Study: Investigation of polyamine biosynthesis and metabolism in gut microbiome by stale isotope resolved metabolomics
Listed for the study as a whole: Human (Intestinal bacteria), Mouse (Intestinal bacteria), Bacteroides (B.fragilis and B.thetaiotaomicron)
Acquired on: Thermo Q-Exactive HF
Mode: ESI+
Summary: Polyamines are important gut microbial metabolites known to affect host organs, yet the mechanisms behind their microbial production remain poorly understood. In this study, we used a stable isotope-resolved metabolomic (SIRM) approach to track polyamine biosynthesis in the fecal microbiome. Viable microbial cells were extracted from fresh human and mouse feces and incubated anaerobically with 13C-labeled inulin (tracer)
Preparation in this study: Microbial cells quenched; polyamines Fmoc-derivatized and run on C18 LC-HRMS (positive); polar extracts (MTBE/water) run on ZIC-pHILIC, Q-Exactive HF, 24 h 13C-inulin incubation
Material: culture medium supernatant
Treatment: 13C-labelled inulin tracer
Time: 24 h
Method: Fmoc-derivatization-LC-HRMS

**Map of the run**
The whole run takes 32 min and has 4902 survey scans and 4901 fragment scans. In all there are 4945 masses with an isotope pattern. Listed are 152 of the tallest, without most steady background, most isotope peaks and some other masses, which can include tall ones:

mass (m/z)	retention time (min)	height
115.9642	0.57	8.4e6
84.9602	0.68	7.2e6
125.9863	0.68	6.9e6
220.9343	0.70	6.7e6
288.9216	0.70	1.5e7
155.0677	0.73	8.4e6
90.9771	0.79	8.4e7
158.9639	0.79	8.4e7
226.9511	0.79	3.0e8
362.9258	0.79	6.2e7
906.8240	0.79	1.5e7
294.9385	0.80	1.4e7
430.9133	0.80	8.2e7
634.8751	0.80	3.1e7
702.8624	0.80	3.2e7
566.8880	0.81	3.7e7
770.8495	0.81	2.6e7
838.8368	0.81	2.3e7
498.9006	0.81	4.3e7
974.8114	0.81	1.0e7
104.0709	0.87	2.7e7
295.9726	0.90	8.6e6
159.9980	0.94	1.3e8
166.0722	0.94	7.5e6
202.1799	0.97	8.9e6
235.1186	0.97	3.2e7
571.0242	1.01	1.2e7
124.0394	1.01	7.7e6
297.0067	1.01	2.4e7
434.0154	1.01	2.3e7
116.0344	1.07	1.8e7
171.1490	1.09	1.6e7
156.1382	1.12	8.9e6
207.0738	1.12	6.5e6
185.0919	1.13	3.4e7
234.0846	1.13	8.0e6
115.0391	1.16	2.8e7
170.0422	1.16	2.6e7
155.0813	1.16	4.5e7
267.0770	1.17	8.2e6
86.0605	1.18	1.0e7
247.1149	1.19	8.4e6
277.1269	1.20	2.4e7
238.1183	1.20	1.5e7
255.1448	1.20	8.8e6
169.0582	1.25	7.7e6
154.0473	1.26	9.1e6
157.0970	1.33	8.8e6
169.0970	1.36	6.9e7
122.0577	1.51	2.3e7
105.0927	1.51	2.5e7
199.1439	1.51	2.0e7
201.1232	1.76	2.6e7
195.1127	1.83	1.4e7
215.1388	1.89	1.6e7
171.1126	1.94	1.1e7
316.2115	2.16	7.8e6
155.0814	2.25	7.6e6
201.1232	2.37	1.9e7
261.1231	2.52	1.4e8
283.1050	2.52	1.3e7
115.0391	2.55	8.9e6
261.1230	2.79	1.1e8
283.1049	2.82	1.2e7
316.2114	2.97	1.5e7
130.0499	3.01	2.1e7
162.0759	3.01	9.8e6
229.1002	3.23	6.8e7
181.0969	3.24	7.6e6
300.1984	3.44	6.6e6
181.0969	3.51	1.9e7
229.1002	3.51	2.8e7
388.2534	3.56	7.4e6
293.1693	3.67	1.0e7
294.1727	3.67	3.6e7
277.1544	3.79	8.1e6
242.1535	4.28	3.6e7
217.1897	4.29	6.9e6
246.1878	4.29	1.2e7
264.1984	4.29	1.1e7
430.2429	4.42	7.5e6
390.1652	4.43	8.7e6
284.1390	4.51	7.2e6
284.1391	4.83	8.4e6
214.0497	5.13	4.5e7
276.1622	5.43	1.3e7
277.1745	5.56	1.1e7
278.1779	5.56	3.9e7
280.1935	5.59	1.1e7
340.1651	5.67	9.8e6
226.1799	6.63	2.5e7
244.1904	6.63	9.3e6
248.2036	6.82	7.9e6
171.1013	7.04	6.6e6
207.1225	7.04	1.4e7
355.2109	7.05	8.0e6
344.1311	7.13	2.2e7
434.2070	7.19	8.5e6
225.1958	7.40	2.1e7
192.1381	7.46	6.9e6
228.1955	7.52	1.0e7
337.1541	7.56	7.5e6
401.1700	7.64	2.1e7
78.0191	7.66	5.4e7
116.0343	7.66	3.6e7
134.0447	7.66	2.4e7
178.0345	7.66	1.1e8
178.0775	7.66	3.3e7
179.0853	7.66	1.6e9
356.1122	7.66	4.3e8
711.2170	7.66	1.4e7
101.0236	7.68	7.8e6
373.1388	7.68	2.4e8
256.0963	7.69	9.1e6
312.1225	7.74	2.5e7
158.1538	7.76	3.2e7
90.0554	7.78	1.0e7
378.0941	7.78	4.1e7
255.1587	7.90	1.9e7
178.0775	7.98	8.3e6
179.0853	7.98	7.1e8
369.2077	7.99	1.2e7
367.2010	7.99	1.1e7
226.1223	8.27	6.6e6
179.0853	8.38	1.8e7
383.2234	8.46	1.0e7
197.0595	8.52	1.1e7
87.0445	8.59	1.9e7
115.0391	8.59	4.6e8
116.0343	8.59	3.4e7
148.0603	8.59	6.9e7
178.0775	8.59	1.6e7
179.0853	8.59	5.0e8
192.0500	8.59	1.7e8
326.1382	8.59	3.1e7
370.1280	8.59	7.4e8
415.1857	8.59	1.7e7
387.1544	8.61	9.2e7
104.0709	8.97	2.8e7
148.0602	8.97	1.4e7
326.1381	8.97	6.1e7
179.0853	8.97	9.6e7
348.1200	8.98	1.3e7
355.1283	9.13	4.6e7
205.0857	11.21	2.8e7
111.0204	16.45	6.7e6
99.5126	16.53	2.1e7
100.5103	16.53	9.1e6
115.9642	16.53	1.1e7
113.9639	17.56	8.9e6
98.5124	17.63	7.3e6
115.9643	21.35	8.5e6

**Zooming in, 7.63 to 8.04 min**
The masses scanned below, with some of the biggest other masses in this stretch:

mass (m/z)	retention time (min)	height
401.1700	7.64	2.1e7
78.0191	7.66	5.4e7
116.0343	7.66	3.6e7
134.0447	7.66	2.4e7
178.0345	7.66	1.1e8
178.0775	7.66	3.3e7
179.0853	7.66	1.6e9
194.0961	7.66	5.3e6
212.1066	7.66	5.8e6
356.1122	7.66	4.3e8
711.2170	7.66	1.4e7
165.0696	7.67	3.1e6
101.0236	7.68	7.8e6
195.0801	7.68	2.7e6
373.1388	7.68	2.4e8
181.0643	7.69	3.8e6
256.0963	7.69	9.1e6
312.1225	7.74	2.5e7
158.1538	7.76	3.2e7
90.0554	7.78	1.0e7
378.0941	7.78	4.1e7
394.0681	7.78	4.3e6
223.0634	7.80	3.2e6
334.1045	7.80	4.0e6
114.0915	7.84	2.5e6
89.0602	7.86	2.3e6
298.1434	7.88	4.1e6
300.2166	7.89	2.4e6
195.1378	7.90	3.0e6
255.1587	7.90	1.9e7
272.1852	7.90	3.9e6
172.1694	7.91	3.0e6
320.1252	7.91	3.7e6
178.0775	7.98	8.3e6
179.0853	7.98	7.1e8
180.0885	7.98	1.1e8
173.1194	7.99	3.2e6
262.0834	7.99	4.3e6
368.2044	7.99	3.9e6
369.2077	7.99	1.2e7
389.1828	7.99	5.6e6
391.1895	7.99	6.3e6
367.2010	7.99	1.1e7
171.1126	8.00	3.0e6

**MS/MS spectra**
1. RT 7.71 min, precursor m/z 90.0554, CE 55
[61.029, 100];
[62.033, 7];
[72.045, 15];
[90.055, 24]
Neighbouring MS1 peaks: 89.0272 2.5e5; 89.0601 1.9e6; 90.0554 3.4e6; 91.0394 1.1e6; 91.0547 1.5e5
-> Likely formula C3H7NO2 ([M+H]+, ion C3H8NO2+). Estimated probability 0.90.
Fragment ions: 61.029 C2H5O2+ loss of CH3N; 72.045 C3H6NO+ loss of H2O; 90.055 precursor
Possible structures for C3H7NO2 [M+H]+ (probability): beta-Alanine, NCCC(=O)O, p=0.49; aminomethyl acetate, CC(=O)OCN, p=0.04; other, p=0.47

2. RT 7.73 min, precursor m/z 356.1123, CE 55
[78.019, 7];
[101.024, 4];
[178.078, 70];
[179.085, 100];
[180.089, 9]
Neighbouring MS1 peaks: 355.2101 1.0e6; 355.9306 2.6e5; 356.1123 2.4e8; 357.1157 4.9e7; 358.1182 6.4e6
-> Tentative composition C19H18NO6+. Estimated probability 0.80. Class: Fluorenes.
Fragment ions: 78.019 CH4NO3+; 101.024 C4H5O3+; 178.078 C14H10+•; 179.085 C14H11+

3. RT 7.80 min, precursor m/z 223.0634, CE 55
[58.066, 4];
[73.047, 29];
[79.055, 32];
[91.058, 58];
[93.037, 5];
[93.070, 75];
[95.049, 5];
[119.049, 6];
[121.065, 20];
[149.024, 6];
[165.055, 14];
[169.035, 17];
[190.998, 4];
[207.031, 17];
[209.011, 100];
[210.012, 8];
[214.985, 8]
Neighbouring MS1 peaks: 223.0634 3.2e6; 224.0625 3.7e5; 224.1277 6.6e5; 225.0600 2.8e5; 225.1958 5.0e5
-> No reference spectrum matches. Formula: undetermined. Small ions: 121.065 C8H9O+, 119.049 C8H7O+, 95.049 C6H7O+, 93.070 C7H9+, 79.055 C6H7+.

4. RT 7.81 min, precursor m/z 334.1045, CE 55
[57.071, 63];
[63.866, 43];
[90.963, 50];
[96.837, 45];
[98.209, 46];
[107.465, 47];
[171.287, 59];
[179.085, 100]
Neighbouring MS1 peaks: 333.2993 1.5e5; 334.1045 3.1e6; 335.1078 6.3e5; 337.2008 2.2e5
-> The ion is C18H17NNaO4+. Another ion of the same compound would help confirm this. Much of the strong signal is not assigned to this ion.

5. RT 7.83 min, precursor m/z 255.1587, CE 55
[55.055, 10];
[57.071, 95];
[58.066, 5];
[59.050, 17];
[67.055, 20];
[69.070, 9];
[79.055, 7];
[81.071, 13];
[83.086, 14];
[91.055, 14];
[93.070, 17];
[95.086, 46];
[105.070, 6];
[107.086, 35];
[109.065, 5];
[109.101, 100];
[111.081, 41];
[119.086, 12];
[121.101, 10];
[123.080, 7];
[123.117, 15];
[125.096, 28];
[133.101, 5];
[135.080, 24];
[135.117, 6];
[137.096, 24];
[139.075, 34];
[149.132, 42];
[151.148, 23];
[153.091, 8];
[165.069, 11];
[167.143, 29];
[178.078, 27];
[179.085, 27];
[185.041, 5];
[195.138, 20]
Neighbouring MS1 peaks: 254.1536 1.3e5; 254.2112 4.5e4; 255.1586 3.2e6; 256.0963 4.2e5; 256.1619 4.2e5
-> Likely formula C14H22O4 ([M+H]+, ion C14H23O4+). Estimated probability 0.91.
Fragment ions: 55.055 C4H7+; 57.071 C4H9+; 59.050 C3H7O+; 67.055 C5H7+; 69.070 C5H9+; 79.055 C6H7+; 81.071 C6H9+; 83.086 C6H11+; 91.055 C7H7+; 93.070 C7H9+; 95.086 C7H11+; 105.070 C8H9+; 107.086 C8H11+; 109.065 C7H9O+; 109.101 C8H13+; 111.081 C7H11O+; 119.086 C9H11+; 121.101 C9H13+; 123.080 C8H11O+; 123.117 C9H15+; 125.096 C8H13O+; 133.101 C10H13+; 135.080 C9H11O+; 135.117 C10H15+; 137.096 C9H13O+; 139.075 C8H11O2+; 149.132 C11H17+; 151.148 C11H19+; 153.091 C9H13O2+; 167.143 C11H19O+ loss of C3H4O3; 195.138 C12H19O2+ loss of C2H4O2

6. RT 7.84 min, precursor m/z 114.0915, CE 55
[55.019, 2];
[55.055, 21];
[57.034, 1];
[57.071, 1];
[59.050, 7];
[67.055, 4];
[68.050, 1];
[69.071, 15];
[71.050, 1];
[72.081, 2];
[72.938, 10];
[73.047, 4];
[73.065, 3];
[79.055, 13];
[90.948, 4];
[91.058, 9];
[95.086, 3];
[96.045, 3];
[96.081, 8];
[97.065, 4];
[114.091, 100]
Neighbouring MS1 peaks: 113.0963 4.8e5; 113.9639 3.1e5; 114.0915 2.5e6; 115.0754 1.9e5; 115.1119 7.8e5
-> Likely formula C6H11NO ([M+H]+, ion C6H12NO+). Estimated probability 0.84.
Fragment ions: 55.019 C3H3O+ loss of C3H9N; 55.055 C4H7+ loss of C2H5NO; 57.034 C3H5O+ loss of C3H7N; 57.071 C4H9+ loss of C2H3NO; 59.050 C3H7O+ loss of C3H5N; 67.055 C5H7+ loss of CH5NO; 68.050 C4H6N+ loss of C2H6O; 69.071 C5H9+ loss of CH3NO; 71.050 C4H7O+ loss of C2H5N; 72.081 C4H10N+ loss of C2H2O; 73.065 C4H9O+ loss of C2H3N; 79.055 C6H7+ loss of H2O + NH3; 96.081 C6H10N+ loss of H2O; 97.065 C6H9O+ loss of NH3; 114.091 precursor
Possible structures for C6H11NO [M+H]+ (probability): Caprolactam, OC1=NCCCCC1, p=0.42; other, p=0.58

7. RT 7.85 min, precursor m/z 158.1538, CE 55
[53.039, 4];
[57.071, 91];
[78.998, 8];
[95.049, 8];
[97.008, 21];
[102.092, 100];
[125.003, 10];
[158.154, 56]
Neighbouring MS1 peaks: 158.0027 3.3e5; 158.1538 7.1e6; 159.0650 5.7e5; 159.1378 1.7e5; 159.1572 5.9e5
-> Likely formula C9H19NO ([M+H]+, ion C9H20NO+). Estimated probability 0.94.
Fragment ions: 53.039 C4H5+; 57.071 C4H9+; 102.092 C5H12NO+ loss of C4H8; 158.154 precursor

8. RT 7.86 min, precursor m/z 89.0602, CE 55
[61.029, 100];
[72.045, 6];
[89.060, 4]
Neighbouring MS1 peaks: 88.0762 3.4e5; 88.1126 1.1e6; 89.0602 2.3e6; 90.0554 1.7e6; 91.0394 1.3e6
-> Likely formula C4H8O2 ([M+H]+, ion C4H9O2+). Estimated probability 0.73.
Fragment ions: 61.029 C2H5O2+ loss of C2H4; 89.060 precursor
Possible structures for C4H8O2 [M+H]+ (probability): Ethyl acetate, CCOC(C)=O, p=0.24; 2-methyloxetan-2-ol, CC1(O)CCO1, p=0.05; 2-methoxy-3-methyloxirane, COC1OC1C, p=0.04; other, p=0.67

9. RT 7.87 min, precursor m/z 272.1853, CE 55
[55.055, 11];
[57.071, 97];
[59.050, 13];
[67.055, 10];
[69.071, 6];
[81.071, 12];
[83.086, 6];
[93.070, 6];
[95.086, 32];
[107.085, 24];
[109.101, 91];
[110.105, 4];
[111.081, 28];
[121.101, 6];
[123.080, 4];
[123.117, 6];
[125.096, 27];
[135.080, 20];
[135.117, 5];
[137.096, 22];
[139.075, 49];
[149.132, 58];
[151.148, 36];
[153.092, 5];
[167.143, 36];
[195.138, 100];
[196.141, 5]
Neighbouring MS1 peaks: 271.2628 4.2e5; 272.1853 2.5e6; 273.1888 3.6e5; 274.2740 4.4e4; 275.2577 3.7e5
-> Comes out with scan 5, and together they fit one molecule, C14H22O4, as [M+H]+ there and [M+NH4]+ here. The ion is then C14H26NO4+.
Fragment ions: 55.055 C4H7+; 57.071 C4H9+; 59.050 C3H7O+; 67.055 C5H7+; 69.071 C5H9+; 81.071 C6H9+; 83.086 C6H11+; 93.070 C7H9+; 95.086 C7H11+; 107.085 C8H11+; 109.101 C8H13+; 111.081 C7H11O+; 121.101 C9H13+; 123.080 C8H11O+; 123.117 C9H15+; 125.096 C8H13O+; 135.080 C9H11O+; 135.117 C10H15+; 137.096 C9H13O+; 139.075 C8H11O2+; 149.132 C11H17+; 151.148 C11H19+; 153.092 C9H13O2+; 167.143 C11H19O+; 195.138 C12H19O2+ loss of C2H7NO2

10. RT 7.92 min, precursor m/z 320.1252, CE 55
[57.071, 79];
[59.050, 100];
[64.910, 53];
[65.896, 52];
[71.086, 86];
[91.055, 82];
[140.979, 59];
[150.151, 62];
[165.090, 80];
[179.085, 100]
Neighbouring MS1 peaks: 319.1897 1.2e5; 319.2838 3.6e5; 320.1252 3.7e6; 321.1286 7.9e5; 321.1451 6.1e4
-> Likely formula C18H19NO3 ([M+Na]+, ion C18H19NNaO3+). Estimated probability 0.90. Class: Fluorenes. Another ion of the same compound would help confirm this.
Fragment ions: 57.071 C4H9+; 59.050 C3H7O+; 71.086 C5H11+; 91.055 C7H7+; 165.090 C10H13O2+; 179.085 C14H11+

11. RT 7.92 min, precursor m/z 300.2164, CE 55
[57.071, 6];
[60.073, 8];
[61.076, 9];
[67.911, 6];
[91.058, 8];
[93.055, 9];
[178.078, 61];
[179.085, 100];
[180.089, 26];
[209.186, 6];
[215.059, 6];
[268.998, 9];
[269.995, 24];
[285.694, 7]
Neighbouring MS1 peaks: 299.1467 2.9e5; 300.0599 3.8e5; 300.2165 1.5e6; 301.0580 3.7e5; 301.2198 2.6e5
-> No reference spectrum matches. Formula: undetermined. Small ions: 93.055 C3H9O3+, 61.076 C2H9N2+.

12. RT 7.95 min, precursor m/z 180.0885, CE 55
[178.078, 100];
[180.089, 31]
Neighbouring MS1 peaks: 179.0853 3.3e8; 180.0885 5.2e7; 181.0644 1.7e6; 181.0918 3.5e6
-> The ion is C14H11+. The selected precursor is its M+1 isotope peak.

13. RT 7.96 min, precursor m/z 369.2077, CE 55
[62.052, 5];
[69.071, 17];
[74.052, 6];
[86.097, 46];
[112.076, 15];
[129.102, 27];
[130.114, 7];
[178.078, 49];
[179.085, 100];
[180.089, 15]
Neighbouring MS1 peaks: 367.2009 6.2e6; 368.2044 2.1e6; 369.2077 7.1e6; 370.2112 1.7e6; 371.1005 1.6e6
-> Tentative composition C22H27N2O3+. The selected precursor is its M+2 isotope peak. Estimated probability 0.71.

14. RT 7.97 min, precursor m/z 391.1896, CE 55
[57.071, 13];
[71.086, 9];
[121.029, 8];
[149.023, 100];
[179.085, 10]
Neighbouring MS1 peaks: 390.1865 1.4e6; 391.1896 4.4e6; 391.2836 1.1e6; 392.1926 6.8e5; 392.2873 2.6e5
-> Tentative composition C25H27O4+. The call may need more than this one scan. Estimated probability 0.78.
Fragment ions: 57.071 C4H9+; 71.086 C5H11+; 121.029 C7H5O2+; 149.023 C8H5O3+; 179.085 C14H11+

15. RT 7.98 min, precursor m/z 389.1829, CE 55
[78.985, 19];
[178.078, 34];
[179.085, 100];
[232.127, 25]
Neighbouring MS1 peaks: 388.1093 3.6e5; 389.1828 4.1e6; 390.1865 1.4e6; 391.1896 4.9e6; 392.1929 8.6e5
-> The ion is C22H26N2NaO3+. Another ion of the same compound would help confirm this.

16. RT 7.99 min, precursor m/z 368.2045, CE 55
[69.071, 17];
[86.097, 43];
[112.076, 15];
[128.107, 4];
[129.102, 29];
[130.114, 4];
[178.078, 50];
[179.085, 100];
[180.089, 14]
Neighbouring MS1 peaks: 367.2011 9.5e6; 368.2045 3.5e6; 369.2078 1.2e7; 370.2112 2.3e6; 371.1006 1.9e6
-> Likely formula C22H26N2O3 ([M+H]+, ion C22H27N2O3+). Estimated probability 0.92. Class: Fluorenes. The selected precursor is its M+1 isotope peak.

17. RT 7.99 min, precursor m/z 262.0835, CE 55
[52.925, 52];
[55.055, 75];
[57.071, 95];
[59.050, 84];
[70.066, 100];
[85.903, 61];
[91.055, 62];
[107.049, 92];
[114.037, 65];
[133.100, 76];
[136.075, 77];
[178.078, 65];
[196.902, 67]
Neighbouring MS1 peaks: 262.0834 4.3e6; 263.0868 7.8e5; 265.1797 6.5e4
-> Likely formula C15H13NO2 ([M+Na]+, ion C15H13NNaO2+). Another ion of the same compound would help confirm this. Estimated probability 0.73.
Fragment ions: 55.055 C4H7+; 59.050 C3H7O+; 70.066 C4H8N+; 91.055 C7H7+; 107.049 C7H7O+; 136.075 C8H10NO+; 178.078 C14H10+•

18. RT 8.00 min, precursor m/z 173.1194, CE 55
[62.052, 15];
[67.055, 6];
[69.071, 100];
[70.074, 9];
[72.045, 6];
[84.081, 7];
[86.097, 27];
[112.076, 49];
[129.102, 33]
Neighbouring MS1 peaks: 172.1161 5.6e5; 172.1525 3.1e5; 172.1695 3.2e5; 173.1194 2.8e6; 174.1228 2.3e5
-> Tentative composition C8H15N2O2+. The selected precursor is its M+2 isotope peak. Estimated probability 0.68.

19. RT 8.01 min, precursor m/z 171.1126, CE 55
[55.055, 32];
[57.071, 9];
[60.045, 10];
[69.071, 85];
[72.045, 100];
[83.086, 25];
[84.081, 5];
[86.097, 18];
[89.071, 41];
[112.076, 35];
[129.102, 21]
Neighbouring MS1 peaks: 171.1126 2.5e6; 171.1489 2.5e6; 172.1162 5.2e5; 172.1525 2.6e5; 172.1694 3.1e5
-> Likely formula C8H14N2O2 ([M+H]+, ion C8H15N2O2+). Estimated probability 0.83. The spectrum may be mixed.
Fragment ions: 55.055 C4H7+; 57.071 C4H9+; 60.045 C2H6NO+; 69.071 C5H9+; 72.045 C3H6NO+ loss of C5H9NO; 83.086 C6H11+ loss of C2H4N2O2; 84.081 C5H10N+ loss of C3H5NO2; 86.097 C5H12N+ loss of C3H3NO2; 89.071 C3H9N2O+ loss of C5H6O; 112.076 C6H10NO+ loss of C2H5NO; 129.102 C6H13N2O+ loss of C2H2O

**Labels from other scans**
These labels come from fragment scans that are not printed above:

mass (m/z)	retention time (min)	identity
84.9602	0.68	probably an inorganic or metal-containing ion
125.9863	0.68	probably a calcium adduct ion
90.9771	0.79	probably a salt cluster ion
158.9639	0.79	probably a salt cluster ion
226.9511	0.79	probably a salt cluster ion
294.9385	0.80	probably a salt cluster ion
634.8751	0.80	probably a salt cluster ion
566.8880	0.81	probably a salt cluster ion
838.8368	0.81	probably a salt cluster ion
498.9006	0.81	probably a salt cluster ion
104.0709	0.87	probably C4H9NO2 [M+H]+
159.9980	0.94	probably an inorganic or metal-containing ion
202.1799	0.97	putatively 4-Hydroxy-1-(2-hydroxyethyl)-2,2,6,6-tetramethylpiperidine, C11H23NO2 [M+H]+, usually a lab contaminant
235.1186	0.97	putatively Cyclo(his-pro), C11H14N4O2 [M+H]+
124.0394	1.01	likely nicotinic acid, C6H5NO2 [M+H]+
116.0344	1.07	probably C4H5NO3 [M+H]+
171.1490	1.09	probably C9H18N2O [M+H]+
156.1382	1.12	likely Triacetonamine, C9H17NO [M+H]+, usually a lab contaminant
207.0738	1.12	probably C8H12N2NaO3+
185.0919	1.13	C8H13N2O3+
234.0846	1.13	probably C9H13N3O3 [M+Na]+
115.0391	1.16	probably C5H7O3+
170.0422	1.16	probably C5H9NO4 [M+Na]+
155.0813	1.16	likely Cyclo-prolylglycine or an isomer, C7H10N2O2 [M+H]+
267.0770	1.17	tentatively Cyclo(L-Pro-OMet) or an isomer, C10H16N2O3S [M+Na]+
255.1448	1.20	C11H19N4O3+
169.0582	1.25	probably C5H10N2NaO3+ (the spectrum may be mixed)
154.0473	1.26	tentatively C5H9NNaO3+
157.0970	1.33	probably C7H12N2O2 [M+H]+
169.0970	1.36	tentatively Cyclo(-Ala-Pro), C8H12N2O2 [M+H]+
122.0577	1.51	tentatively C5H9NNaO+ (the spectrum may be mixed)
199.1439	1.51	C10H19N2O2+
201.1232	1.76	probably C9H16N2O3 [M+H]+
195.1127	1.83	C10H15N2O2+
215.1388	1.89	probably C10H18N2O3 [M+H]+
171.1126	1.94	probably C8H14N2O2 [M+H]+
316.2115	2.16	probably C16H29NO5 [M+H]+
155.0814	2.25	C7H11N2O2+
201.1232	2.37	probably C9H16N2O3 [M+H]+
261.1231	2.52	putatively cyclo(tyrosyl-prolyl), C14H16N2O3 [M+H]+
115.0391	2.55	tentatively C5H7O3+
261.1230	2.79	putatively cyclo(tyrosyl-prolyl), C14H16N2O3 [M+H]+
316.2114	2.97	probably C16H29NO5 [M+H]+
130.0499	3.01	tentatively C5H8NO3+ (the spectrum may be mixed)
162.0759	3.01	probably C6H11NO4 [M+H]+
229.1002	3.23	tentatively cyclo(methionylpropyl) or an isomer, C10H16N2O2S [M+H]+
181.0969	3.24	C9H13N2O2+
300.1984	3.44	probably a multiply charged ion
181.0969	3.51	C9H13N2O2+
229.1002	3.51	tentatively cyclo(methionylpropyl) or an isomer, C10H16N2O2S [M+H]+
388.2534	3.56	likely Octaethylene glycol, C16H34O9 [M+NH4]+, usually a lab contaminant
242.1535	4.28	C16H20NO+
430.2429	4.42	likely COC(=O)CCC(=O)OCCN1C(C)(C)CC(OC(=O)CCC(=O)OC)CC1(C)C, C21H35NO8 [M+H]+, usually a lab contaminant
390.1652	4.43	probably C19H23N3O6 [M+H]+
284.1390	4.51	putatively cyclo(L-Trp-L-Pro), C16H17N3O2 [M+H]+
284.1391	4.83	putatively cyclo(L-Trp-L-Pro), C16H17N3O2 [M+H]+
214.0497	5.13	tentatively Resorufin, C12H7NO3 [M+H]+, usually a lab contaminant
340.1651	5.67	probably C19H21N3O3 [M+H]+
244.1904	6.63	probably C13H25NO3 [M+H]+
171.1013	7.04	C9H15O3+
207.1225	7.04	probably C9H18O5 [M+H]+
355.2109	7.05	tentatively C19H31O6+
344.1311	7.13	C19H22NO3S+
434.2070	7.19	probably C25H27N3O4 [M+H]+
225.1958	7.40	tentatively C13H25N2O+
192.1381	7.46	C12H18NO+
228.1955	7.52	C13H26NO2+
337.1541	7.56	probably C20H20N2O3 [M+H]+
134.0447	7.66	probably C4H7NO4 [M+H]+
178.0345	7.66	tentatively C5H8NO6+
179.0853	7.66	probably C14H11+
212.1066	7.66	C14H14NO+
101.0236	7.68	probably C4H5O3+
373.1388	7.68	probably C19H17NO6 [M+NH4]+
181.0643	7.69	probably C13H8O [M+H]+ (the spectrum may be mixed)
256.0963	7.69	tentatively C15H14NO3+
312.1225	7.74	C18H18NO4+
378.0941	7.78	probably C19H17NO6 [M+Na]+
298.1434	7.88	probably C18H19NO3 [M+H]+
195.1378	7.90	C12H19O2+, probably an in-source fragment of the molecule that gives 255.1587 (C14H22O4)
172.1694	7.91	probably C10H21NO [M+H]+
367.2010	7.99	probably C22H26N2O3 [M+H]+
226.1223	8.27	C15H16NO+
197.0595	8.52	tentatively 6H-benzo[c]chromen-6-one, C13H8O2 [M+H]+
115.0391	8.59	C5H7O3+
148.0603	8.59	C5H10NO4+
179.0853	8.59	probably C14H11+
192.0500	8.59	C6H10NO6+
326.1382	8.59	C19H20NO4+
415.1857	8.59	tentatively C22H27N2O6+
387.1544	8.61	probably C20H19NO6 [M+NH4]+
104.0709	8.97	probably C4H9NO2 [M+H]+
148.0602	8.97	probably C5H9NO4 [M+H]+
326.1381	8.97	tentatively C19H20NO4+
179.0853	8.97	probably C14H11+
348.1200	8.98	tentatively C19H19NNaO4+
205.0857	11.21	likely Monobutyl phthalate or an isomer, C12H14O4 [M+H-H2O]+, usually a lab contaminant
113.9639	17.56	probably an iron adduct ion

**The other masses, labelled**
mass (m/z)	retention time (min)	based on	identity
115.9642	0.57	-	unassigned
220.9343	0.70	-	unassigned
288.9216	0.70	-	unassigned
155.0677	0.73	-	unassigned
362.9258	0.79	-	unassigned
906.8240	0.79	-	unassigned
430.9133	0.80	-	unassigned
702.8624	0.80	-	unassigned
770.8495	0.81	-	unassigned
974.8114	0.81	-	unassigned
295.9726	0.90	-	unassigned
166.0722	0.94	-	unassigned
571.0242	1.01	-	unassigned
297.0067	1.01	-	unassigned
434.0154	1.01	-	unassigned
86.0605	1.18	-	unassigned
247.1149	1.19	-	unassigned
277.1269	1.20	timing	probably [M+Na]+ of the molecule that gives 255.1448 (C11H18N4O3)
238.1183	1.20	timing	probably [M+H-NH3]+ of the molecule that gives 255.1448 (C11H18N4O3)
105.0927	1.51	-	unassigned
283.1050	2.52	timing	probably [M+Na]+ of the molecule that gives 261.1231 (putatively cyclo(tyrosyl-prolyl))
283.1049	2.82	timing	probably [M+Na]+ of the molecule that gives 261.1230 (putatively cyclo(tyrosyl-prolyl))
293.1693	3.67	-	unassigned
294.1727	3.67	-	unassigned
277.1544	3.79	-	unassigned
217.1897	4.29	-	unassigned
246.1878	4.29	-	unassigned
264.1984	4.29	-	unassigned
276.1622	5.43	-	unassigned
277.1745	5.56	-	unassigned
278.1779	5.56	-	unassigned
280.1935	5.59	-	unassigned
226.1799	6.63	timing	probably [M+H-H2O]+ of the molecule that gives 244.1904 (C13H25NO3)
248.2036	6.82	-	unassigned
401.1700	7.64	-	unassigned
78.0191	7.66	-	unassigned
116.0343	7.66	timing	probably [M+H-H2O]+ of the molecule that gives 134.0447 (C4H7NO4)
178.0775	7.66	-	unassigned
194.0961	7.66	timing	probably [M+H-H2O]+ of the molecule that gives 212.1066 (C14H13NO)
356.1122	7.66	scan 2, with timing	probably [M+H]+ of the molecule that gives 373.1388 (C19H17NO6)
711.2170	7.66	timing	probably [2M+H]+ of the molecule that gives 373.1388 (C19H17NO6)
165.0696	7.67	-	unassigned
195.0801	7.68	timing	probably [M+H-NH3]+ of the molecule that gives 212.1066 (C14H13NO)
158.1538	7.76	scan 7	probably C9H19NO [M+H]+
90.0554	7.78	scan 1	probably C3H7NO2 [M+H]+
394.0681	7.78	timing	probably [M+K]+ of the molecule that gives 378.0941 (C19H17NO6)
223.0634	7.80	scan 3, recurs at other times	unassigned (perhaps background, or a peak's tail)
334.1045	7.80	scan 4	probably C18H17NNaO4+ (the spectrum may be mixed)
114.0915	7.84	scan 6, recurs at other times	probably C6H11NO [M+H]+ (perhaps background, or a peak's tail)
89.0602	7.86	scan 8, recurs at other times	probably C4H8O2 [M+H]+ (perhaps background, or a peak's tail)
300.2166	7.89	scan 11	unassigned
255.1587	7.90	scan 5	probably C14H22O4 [M+H]+
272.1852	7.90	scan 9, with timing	probably [M+NH4]+ of the molecule that gives 255.1587 (C14H22O4)
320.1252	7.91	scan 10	probably C18H19NO3 [M+Na]+
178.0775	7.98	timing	probably an in-source fragment of the molecule that gives 262.0834 (C15H13NO2)
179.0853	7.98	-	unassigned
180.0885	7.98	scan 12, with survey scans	probably an isotope peak of 179.0853
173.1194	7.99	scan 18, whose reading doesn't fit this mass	unassigned
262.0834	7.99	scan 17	probably C15H13NO2 [M+Na]+
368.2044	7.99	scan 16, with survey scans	probably an isotope peak of 367.2010
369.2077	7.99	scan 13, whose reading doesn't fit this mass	unassigned
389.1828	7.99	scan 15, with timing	probably [M+Na]+ of the molecule that gives 367.2010 (C22H26N2O3)
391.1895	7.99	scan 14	tentatively C25H27O4+
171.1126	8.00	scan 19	probably C8H14N2O2 [M+H]+ (the spectrum may be mixed)
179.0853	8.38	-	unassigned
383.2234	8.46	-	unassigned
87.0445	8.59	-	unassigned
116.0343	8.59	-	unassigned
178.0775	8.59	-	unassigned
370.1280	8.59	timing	probably [M+H]+ of the molecule that gives 387.1544 (C20H19NO6)
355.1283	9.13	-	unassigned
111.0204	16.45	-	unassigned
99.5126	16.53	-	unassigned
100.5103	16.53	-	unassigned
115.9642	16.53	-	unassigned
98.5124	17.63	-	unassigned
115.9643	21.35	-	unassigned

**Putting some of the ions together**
- At 1.20 min, 3 masses probably come from one molecule, C11H18N4O3: 255.1448 [M+H]+, 277.1269 [M+Na]+ and 238.1183 [M+H-NH3]+.
- At 2.52 min, 2 masses probably come from one molecule, putatively cyclo(tyrosyl-prolyl) (C14H16N2O3): 261.1231 [M+H]+ and 283.1050 [M+Na]+.
- At 2.79 min, 2 masses probably come from one molecule, putatively cyclo(tyrosyl-prolyl) (C14H16N2O3): 261.1230 [M+H]+ and 283.1049 [M+Na]+.
- At 6.63 min, 2 masses probably come from one molecule, C13H25NO3: 244.1904 [M+H]+ and 226.1799 [M+H-H2O]+.
- At 7.66 min, 2 masses probably come from one molecule, C4H7NO4: 134.0447 [M+H]+ and 116.0343 [M+H-H2O]+.
- At 7.66 min, 3 masses probably come from one molecule, C14H13NO: 212.1066 [M+H]+, 194.0961 [M+H-H2O]+ and 195.0801 [M+H-NH3]+.
- At 7.68 min, 3 masses probably come from one molecule, C19H17NO6: 373.1388 [M+NH4]+, 356.1122 [M+H]+ and 711.2170 [2M+H]+.
- At 7.78 min, 2 masses probably come from one molecule, C19H17NO6: 378.0941 [M+Na]+ and 394.0681 [M+K]+.
- At 7.90 min, 3 masses probably come from one molecule, C14H22O4: 255.1587 [M+H]+, 272.1852 [M+NH4]+ and 195.1378 fragment.
- At 7.99 min, 2 masses probably come from one molecule, C15H13NO2: 262.0834 [M+Na]+ and 178.0775 fragment.
- At 7.99 min, 2 masses probably come from one molecule, C22H26N2O3: 367.2010 [M+H]+ and 389.1828 [M+Na]+.
- At 8.61 min, 2 masses probably come from one molecule, C20H19NO6: 387.1544 [M+NH4]+ and 370.1280 [M+H]+.